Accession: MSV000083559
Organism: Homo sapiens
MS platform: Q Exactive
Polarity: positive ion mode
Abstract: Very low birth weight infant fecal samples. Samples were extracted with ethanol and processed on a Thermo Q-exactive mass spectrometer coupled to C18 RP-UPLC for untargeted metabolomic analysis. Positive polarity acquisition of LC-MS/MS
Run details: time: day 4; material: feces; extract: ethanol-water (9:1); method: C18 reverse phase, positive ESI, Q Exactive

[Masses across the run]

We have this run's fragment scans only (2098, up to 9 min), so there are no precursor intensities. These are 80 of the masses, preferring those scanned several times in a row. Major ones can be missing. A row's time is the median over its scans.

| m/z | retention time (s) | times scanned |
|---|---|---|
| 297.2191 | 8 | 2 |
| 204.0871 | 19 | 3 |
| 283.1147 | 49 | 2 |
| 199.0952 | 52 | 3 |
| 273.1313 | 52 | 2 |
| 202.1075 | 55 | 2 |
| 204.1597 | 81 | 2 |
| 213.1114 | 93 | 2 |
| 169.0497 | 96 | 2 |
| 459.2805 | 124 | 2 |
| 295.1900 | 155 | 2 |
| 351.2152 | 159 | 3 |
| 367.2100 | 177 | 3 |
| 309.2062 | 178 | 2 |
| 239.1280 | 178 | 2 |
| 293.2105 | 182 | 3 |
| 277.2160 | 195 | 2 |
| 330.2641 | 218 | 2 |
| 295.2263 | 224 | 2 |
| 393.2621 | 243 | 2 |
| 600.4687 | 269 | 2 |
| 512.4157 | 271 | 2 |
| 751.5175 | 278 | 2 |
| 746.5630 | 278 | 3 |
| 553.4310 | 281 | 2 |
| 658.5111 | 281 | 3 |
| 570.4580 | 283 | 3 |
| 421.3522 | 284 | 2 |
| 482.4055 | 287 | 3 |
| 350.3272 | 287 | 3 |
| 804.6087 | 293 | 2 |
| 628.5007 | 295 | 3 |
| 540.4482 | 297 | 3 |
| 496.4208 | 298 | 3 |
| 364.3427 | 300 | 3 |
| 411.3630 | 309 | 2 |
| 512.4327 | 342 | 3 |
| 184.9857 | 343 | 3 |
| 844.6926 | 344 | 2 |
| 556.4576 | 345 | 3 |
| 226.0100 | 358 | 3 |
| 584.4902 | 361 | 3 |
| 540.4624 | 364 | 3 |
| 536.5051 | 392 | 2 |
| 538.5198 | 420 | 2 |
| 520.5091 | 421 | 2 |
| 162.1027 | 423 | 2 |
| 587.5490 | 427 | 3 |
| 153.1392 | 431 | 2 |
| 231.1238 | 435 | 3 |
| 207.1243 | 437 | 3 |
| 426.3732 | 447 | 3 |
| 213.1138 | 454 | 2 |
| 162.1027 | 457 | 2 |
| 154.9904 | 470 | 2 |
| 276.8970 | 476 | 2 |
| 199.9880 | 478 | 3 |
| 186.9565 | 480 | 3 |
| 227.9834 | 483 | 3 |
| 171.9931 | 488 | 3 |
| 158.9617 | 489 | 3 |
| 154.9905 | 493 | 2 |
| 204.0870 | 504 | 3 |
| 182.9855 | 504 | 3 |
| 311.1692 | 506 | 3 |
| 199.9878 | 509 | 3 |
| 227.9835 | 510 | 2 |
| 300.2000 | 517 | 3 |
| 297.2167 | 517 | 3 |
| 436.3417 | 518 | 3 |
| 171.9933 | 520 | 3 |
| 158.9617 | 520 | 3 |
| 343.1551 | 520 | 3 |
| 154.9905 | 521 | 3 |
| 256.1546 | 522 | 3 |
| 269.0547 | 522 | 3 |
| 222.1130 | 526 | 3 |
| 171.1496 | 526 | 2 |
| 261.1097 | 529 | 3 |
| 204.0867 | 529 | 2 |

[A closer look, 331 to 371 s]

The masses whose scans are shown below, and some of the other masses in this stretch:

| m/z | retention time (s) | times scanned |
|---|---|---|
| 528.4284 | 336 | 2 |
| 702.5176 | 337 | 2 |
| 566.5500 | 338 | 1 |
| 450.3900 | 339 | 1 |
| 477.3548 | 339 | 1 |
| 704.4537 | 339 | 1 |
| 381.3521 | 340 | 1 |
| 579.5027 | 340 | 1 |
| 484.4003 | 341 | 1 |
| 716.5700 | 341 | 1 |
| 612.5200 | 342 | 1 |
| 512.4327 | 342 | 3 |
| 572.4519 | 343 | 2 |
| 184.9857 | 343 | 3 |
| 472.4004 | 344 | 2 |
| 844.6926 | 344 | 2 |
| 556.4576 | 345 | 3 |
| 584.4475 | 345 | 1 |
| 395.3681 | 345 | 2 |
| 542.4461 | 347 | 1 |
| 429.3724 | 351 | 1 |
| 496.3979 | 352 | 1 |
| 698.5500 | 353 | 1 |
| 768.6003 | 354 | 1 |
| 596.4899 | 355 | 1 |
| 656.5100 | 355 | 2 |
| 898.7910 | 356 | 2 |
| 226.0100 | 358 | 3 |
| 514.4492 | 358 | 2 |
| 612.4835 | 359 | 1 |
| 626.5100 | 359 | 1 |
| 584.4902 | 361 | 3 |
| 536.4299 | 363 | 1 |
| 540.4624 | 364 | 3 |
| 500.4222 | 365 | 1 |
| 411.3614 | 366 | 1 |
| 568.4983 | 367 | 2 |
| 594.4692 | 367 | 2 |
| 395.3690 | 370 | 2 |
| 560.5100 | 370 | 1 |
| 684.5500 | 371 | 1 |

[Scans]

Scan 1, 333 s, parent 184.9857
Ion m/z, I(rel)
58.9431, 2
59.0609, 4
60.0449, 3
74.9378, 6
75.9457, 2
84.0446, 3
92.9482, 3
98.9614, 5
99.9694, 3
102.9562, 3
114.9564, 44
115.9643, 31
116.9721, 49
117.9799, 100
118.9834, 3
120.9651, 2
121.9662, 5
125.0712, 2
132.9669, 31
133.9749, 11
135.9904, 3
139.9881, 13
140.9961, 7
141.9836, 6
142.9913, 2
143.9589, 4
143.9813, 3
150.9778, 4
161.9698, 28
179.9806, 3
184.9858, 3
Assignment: Likely inorganic or metal-containing ion. Confidence 0.80.

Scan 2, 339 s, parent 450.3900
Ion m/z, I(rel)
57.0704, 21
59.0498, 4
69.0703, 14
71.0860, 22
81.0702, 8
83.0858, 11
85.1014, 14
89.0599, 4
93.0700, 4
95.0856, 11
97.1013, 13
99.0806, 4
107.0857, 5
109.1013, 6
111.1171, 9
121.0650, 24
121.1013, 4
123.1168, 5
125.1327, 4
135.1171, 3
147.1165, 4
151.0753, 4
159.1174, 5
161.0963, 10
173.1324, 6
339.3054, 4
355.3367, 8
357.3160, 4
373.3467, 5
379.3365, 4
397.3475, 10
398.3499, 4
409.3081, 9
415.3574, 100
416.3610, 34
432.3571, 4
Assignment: Low-mass fragments fit 173.1324 C13H17+, 111.1171 C8H15+, 109.1013 C8H13+, 107.0857 C8H11+, 97.1013 C7H13+, 95.0856 C7H11+, 85.1014 C6H13+, 83.0858 C6H11+, 81.0702 C6H9+, 71.0860 C5H11+, 69.0703 C5H9+, 57.0704 C4H9+.

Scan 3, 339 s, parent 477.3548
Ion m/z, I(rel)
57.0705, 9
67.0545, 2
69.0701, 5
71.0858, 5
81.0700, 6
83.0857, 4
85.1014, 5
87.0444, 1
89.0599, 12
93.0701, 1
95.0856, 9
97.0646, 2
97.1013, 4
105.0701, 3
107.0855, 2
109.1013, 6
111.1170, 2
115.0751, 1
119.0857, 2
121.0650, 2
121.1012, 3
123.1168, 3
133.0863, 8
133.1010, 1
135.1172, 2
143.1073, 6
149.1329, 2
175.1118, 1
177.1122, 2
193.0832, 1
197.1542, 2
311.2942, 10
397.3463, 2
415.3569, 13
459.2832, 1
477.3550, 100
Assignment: Ion C27H50NaO5+, likely [M+Na]+ of C27H50O5; structure open. A better scan would help confirm this. Confidence 0.70.
Assigned peaks: 477.3550 = C27H50NaO5+ (precursor); 415.3569 = C26H48NaO2+ (CH2O3 lost); 397.3463 = C26H46NaO+ (CH4O4 lost); 311.2942 = C20H39O2+; 197.1542 = C12H21O2+; 193.0832 = C9H14NaO3+; 175.1118 = C12H15O+; 149.1329 = C11H17+; 143.1073 = C8H15O2+; 135.1172 = C10H15+; 133.1010 = C10H13+; 123.1168 = C9H15+; 121.1012 = C9H13+; 121.0650 = C8H9O+; 119.0857 = C9H11+; 115.0751 = C6H11O2+; 111.1170 = C8H15+; 109.1013 = C8H13+; 107.0855 = C8H11+; 105.0701 = C8H9+; 97.1013 = C7H13+; 97.0646 = C6H9O+; 95.0856 = C7H11+; 93.0701 = C7H9+; 87.0444 = C4H7O2+; 85.1014 = C6H13+; 83.0857 = C6H11+; 81.0700 = C6H9+; 71.0858 = C5H11+; 69.0701 = C5H9+; 67.0545 = C5H7+; 57.0705 = C4H9+

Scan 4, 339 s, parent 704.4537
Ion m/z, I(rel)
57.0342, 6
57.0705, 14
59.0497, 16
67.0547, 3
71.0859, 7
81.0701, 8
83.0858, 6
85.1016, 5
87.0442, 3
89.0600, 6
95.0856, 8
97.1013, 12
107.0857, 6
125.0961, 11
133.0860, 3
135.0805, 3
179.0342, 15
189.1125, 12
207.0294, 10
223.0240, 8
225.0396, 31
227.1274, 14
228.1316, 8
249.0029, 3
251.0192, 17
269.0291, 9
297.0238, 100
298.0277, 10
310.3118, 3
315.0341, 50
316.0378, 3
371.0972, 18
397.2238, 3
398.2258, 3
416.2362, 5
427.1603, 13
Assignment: Formula candidates: C36H67NO10P+ 0.13. Low-mass fragments fit 107.0857 C8H11+, 97.1013 C7H13+, 95.0856 C7H11+, 89.0600 C4H9O2+, 83.0858 C6H11+, 81.0701 C6H9+, 71.0859 C5H11+, 59.0497 C3H7O+, 57.0705 C4H9+, 57.0342 C3H5O+.

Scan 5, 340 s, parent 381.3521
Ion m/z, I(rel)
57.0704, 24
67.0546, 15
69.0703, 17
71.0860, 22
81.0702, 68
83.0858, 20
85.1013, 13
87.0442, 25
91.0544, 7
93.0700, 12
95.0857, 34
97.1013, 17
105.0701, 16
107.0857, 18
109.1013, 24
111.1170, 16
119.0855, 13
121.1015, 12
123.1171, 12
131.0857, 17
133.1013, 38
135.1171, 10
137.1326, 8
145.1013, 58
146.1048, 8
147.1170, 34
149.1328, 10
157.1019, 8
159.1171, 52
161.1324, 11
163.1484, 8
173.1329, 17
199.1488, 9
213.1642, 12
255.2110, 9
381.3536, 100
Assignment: Ion C28H45+, likely [M+H-2H2O]+ of C28H48O2; structure open. Confidence 0.83.
Chance of each structure for C28H48O2 [M+H-2H2O]+: CC(C)C(C)CCC(C)C1CCC2C3C(O)C=C4CC(O)CCC4(C)C3CCC12C, p=0.10; not listed, p=0.90
Assigned peaks: 381.3536 = C28H45+ (precursor); 255.2110 = C19H27+; 213.1642 = C16H21+; 199.1488 = C15H19+; 173.1329 = C13H17+; 163.1484 = C12H19+; 161.1324 = C12H17+; 159.1171 = C12H15+; 157.1019 = C12H13+; 149.1328 = C11H17+; 147.1170 = C11H15+; 145.1013 = C11H13+; 137.1326 = C10H17+; 135.1171 = C10H15+; 133.1013 = C10H13+; 131.0857 = C10H11+; 123.1171 = C9H15+; 121.1015 = C9H13+; 119.0855 = C9H11+; 111.1170 = C8H15+; 109.1013 = C8H13+; 107.0857 = C8H11+; 105.0701 = C8H9+; 97.1013 = C7H13+; 95.0857 = C7H11+; 93.0700 = C7H9+; 91.0544 = C7H7+; 85.1013 = C6H13+; 83.0858 = C6H11+; 81.0702 = C6H9+; 71.0860 = C5H11+; 69.0703 = C5H9+; 67.0546 = C5H7+; 57.0704 = C4H9+

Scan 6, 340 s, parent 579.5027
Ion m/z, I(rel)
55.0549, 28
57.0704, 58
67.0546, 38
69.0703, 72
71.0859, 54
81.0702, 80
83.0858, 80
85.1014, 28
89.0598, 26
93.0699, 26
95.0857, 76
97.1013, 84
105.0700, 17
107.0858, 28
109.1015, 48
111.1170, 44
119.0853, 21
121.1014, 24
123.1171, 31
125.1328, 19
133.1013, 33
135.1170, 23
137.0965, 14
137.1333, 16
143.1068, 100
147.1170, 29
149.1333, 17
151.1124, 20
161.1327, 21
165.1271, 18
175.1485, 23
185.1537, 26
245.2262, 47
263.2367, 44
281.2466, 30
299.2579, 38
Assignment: Low-mass fragments fit 161.1327 C12H17+, 151.1124 C10H15O+, 149.1333 C11H17+, 147.1170 C11H15+, 137.1333 C10H17+, 135.1170 C10H15+, 133.1013 C10H13+, 125.1328 C9H17+, 123.1171 C9H15+, 121.1014 C9H13+, 119.0853 C9H11+, 111.1170 C8H15+, 109.1015 C8H13+, 107.0858 C8H11+, 105.0700 C8H9+, 97.1013 C7H13+, 95.0857 C7H11+, 93.0699 C7H9+, 89.0598 C4H9O2+, 85.1014 C6H13+, 83.0858 C6H11+, 81.0702 C6H9+, 71.0859 C5H11+, 69.0703 C5H9+, 67.0546 C5H7+, 57.0704 C4H9+, 55.0549 C4H7+. Commonly read as 89.0598 (polyethylene glycol unit), though other structures fit.

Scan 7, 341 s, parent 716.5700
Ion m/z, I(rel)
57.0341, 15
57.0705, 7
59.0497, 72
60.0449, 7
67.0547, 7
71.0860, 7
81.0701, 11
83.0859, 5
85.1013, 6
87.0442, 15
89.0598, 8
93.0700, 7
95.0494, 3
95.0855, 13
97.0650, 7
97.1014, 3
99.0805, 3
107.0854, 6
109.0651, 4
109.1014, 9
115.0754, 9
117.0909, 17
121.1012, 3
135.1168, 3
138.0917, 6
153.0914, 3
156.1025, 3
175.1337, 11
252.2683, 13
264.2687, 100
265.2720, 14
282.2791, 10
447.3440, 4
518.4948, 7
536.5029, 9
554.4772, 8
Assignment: Tentative composition C40H78NO9+. Confidence 0.58.
Assigned peaks: 554.4772 = C33H64NO5+; 536.5029 = C34H66NO3+; 518.4948 = C34H64NO2+; 282.2791 = C18H36NO+; 264.2687 = C18H34N+; 252.2683 = C17H34N+; 175.1337 = C9H19O3+; 138.0917 = C8H12NO+; 117.0909 = C6H13O2+; 115.0754 = C6H11O2+; 109.1014 = C8H13+; 107.0854 = C8H11+; 97.0650 = C6H9O+; 95.0855 = C7H11+; 93.0700 = C7H9+; 87.0442 = C4H7O2+; 85.1013 = C6H13+; 83.0859 = C6H11+; 81.0701 = C6H9+; 71.0860 = C5H11+; 67.0547 = C5H7+; 60.0449 = C2H6NO+; 59.0497 = C3H7O+; 57.0705 = C4H9+; 57.0341 = C3H5O+

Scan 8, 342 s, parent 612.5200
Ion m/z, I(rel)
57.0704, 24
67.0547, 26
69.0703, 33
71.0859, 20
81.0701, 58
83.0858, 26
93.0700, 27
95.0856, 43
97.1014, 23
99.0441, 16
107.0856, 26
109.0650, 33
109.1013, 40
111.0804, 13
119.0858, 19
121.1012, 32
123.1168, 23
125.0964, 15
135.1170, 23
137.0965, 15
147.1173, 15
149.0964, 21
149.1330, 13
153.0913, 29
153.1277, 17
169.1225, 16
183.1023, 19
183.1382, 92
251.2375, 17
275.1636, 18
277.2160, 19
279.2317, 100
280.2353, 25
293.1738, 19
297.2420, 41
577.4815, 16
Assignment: Tentative composition C36H70NO6+. Confidence 0.56.
Assigned peaks: 577.4815 = C36H65O5+ (H2O + NH3 lost); 297.2420 = C18H33O3+; 293.1738 = C17H25O4+; 279.2317 = C18H31O2+; 277.2160 = C18H29O2+; 275.1636 = C17H23O3+; 251.2375 = C17H31O+; 183.1382 = C11H19O2+; 183.1023 = C10H15O3+; 169.1225 = C10H17O2+; 153.1277 = C10H17O+; 153.0913 = C9H13O2+; 149.1330 = C11H17+; 149.0964 = C10H13O+; 147.1173 = C11H15+; 137.0965 = C9H13O+; 135.1170 = C10H15+; 125.0964 = C8H13O+; 123.1168 = C9H15+; 121.1012 = C9H13+; 119.0858 = C9H11+; 111.0804 = C7H11O+; 109.1013 = C8H13+; 109.0650 = C7H9O+; 107.0856 = C8H11+; 99.0441 = C5H7O2+; 97.1014 = C7H13+; 95.0856 = C7H11+; 93.0700 = C7H9+; 83.0858 = C6H11+; 81.0701 = C6H9+; 71.0859 = C5H11+; 69.0703 = C5H9+; 67.0547 = C5H7+; 57.0704 = C4H9+

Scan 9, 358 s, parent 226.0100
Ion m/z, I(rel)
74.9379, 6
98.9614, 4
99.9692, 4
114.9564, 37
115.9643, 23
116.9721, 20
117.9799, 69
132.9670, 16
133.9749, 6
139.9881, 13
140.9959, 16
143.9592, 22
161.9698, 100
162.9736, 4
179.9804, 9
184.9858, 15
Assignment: Likely inorganic or metal-containing ion. Confidence 0.80.

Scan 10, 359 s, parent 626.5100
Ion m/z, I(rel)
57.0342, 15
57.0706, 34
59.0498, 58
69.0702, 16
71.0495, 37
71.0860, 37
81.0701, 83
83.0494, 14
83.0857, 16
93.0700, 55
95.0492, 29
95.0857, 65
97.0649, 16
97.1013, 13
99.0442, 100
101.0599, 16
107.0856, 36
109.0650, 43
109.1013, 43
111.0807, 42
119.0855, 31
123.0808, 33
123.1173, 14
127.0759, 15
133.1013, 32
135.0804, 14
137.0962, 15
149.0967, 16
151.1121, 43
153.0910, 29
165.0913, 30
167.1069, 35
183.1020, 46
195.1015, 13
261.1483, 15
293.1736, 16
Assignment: Formula candidates: C40H68NO4+ 0.18. Low-mass fragments fit 149.0967 C10H13O+, 133.1013 C10H13+, 123.1173 C9H15+, 119.0855 C9H11+, 109.1013 C8H13+, 107.0856 C8H11+, 97.1013 C7H13+, 95.0857 C7H11+, 93.0700 C7H9+, 83.0857 C6H11+, 81.0701 C6H9+, 71.0860 C5H11+, 69.0702 C5H9+, 59.0498 C3H7O+, 57.0706 C4H9+, 57.0342 C3H5O+.

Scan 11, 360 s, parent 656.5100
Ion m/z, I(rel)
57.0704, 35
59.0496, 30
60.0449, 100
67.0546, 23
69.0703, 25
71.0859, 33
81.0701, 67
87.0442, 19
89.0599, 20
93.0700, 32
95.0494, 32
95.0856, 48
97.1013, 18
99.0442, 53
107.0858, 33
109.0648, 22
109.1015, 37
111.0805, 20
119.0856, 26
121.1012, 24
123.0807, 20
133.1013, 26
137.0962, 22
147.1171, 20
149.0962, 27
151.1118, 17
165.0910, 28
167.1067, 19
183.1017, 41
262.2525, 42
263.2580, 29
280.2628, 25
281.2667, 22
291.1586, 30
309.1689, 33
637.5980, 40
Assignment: Likely the lipid HexCer 31:2;O2 (C37H69NO8, [M+H]+). Confidence 0.82.
Assigned peaks: 309.1689 = C17H25O5+; 291.1586 = C17H23O4+; 280.2628 = C18H34NO+; 262.2525 = C18H32N+; 183.1017 = C10H15O3+; 167.1067 = C10H15O2+; 165.0910 = C10H13O2+; 151.1118 = C10H15O+; 149.0962 = C10H13O+; 147.1171 = C11H15+; 137.0962 = C9H13O+; 133.1013 = C10H13+; 123.0807 = C8H11O+; 121.1012 = C9H13+; 119.0856 = C9H11+; 111.0805 = C7H11O+; 109.1015 = C8H13+; 109.0648 = C7H9O+; 107.0858 = C8H11+; 99.0442 = C5H7O2+; 97.1013 = C7H13+; 95.0856 = C7H11+; 95.0494 = C6H7O+; 93.0700 = C7H9+; 87.0442 = C4H7O2+; 81.0701 = C6H9+; 71.0859 = C5H11+; 69.0703 = C5H9+; 67.0546 = C5H7+; 60.0449 = C2H6NO+; 59.0496 = C3H7O+; 57.0704 = C4H9+

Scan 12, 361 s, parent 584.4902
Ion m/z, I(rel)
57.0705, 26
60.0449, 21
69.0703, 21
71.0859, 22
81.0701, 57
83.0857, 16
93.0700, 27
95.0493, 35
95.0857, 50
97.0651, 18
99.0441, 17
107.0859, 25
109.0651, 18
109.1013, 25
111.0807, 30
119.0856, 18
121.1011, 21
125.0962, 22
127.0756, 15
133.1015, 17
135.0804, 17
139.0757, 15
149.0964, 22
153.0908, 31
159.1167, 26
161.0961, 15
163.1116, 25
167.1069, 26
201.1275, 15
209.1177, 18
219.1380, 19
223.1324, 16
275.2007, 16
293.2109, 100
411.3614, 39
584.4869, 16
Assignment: Formula candidates: C34H66NO6+ 0.70. Assuming C34H66NO6+: fragments: 293.2109 C18H29O3+, 275.2007 C18H27O2+, 223.1324 C13H19O3+, 219.1380 C14H19O2+, 209.1177 C12H17O3+, 201.1275 C14H17O+, 167.1069 C10H15O2+, 163.1116 C11H15O+, 161.0961 C11H13O+, 159.1167 C12H15+, 153.0908 C9H13O2+, 149.0964 C10H13O+, 139.0757 C8H11O2+, 135.0804 C9H11O+, 133.1015 C10H13+, 127.0756 C7H11O2+, 125.0962 C8H13O+, 121.1011 C9H13+, 119.0856 C9H11+, 111.0807 C7H11O+, 109.1013 C8H13+, 109.0651 C7H9O+, 107.0859 C8H11+, 99.0441 C5H7O2+, 97.0651 C6H9O+, 95.0857 C7H11+, 95.0493 C6H7O+, 93.0700 C7H9+, 83.0857 C6H11+, 81.0701 C6H9+, 71.0859 C5H11+, 69.0703 C5H9+, 57.0705 C4H9+.

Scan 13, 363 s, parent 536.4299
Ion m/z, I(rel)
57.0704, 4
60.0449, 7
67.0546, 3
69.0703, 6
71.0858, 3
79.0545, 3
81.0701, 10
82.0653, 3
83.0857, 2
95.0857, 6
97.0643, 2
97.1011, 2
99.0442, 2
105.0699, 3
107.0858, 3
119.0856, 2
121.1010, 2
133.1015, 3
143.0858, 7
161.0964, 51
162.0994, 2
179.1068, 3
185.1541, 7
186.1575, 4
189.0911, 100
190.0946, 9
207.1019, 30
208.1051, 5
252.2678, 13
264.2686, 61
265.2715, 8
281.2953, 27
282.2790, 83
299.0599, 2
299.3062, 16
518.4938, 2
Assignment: Low-mass fragments fit 143.0858 C11H11+, 95.0857 C7H11+, 81.0701 C6H9+, 69.0703 C5H9+, 60.0449 C2H6NO+.

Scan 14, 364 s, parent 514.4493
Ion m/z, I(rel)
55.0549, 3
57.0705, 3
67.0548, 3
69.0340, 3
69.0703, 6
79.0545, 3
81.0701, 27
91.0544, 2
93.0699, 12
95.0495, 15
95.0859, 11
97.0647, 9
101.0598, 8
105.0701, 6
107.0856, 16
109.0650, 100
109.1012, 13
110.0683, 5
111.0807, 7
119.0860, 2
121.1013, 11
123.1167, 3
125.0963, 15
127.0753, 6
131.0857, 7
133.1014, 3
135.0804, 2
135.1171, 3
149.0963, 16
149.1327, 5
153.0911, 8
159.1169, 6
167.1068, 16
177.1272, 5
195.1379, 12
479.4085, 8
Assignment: Formula candidates: C30H60NO5+ 0.49. Low-mass fragments fit 159.1169 C12H15+, 149.1327 C11H17+, 131.0857 C10H11+, 121.1013 C9H13+, 109.1012 C8H13+, 107.0856 C8H11+, 105.0701 C8H9+, 95.0859 C7H11+, 93.0699 C7H9+, 81.0701 C6H9+, 69.0703 C5H9+.

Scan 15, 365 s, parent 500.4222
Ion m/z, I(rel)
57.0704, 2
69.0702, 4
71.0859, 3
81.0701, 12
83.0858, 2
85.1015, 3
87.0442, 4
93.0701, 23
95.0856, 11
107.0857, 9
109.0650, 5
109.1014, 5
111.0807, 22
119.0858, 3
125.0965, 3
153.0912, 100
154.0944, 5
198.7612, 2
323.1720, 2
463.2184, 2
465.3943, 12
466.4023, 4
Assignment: Formula candidates: C31H54N3O2+ 0.09. Low-mass fragments fit 107.0857 C8H11+, 95.0856 C7H11+, 93.0701 C7H9+, 81.0701 C6H9+.

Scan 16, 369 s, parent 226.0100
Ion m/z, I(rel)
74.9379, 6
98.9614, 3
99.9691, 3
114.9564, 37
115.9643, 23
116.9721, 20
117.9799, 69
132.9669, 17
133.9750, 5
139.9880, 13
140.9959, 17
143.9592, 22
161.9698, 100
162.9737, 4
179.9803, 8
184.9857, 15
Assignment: Likely inorganic or metal-containing ion. Confidence 0.80.

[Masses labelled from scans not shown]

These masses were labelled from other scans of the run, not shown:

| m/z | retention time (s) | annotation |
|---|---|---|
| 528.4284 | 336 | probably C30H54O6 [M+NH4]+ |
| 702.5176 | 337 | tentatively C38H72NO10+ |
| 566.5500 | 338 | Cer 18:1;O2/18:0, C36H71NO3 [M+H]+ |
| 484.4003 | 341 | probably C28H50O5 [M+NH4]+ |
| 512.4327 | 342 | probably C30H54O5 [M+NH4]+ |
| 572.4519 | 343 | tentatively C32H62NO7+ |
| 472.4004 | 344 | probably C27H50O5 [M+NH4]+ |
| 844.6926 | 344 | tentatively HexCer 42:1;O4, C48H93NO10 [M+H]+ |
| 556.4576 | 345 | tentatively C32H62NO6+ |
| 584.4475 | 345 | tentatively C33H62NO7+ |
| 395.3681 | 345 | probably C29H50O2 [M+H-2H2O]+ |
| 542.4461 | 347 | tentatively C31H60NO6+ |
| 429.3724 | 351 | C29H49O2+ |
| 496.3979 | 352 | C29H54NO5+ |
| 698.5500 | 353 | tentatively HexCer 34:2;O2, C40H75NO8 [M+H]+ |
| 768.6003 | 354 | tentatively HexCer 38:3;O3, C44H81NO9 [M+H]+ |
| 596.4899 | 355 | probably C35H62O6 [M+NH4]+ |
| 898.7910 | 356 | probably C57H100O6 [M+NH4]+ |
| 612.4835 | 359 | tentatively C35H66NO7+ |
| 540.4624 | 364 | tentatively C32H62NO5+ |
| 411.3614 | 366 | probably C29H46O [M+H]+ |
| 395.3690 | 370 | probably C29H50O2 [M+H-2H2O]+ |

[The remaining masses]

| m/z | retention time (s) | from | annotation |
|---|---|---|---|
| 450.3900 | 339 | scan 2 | not assigned |
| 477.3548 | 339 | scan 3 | probably C27H50O5 [M+Na]+ |
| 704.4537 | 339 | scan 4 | not assigned |
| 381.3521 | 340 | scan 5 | probably C28H48O2 [M+H-2H2O]+ |
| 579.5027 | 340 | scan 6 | not assigned |
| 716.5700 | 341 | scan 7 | tentatively C40H78NO9+ |
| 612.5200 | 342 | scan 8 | tentatively C36H70NO6+ |
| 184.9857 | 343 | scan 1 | probably an inorganic or metal-containing ion |
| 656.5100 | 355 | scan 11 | likely HexCer 31:2;O2, C37H69NO8 [M+H]+ |
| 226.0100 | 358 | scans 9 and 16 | probably an inorganic or metal-containing ion |
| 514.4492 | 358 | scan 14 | not assigned |
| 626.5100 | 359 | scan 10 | not assigned |
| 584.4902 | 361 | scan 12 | not assigned |
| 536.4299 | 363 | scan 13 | not assigned |
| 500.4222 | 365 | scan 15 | not assigned |
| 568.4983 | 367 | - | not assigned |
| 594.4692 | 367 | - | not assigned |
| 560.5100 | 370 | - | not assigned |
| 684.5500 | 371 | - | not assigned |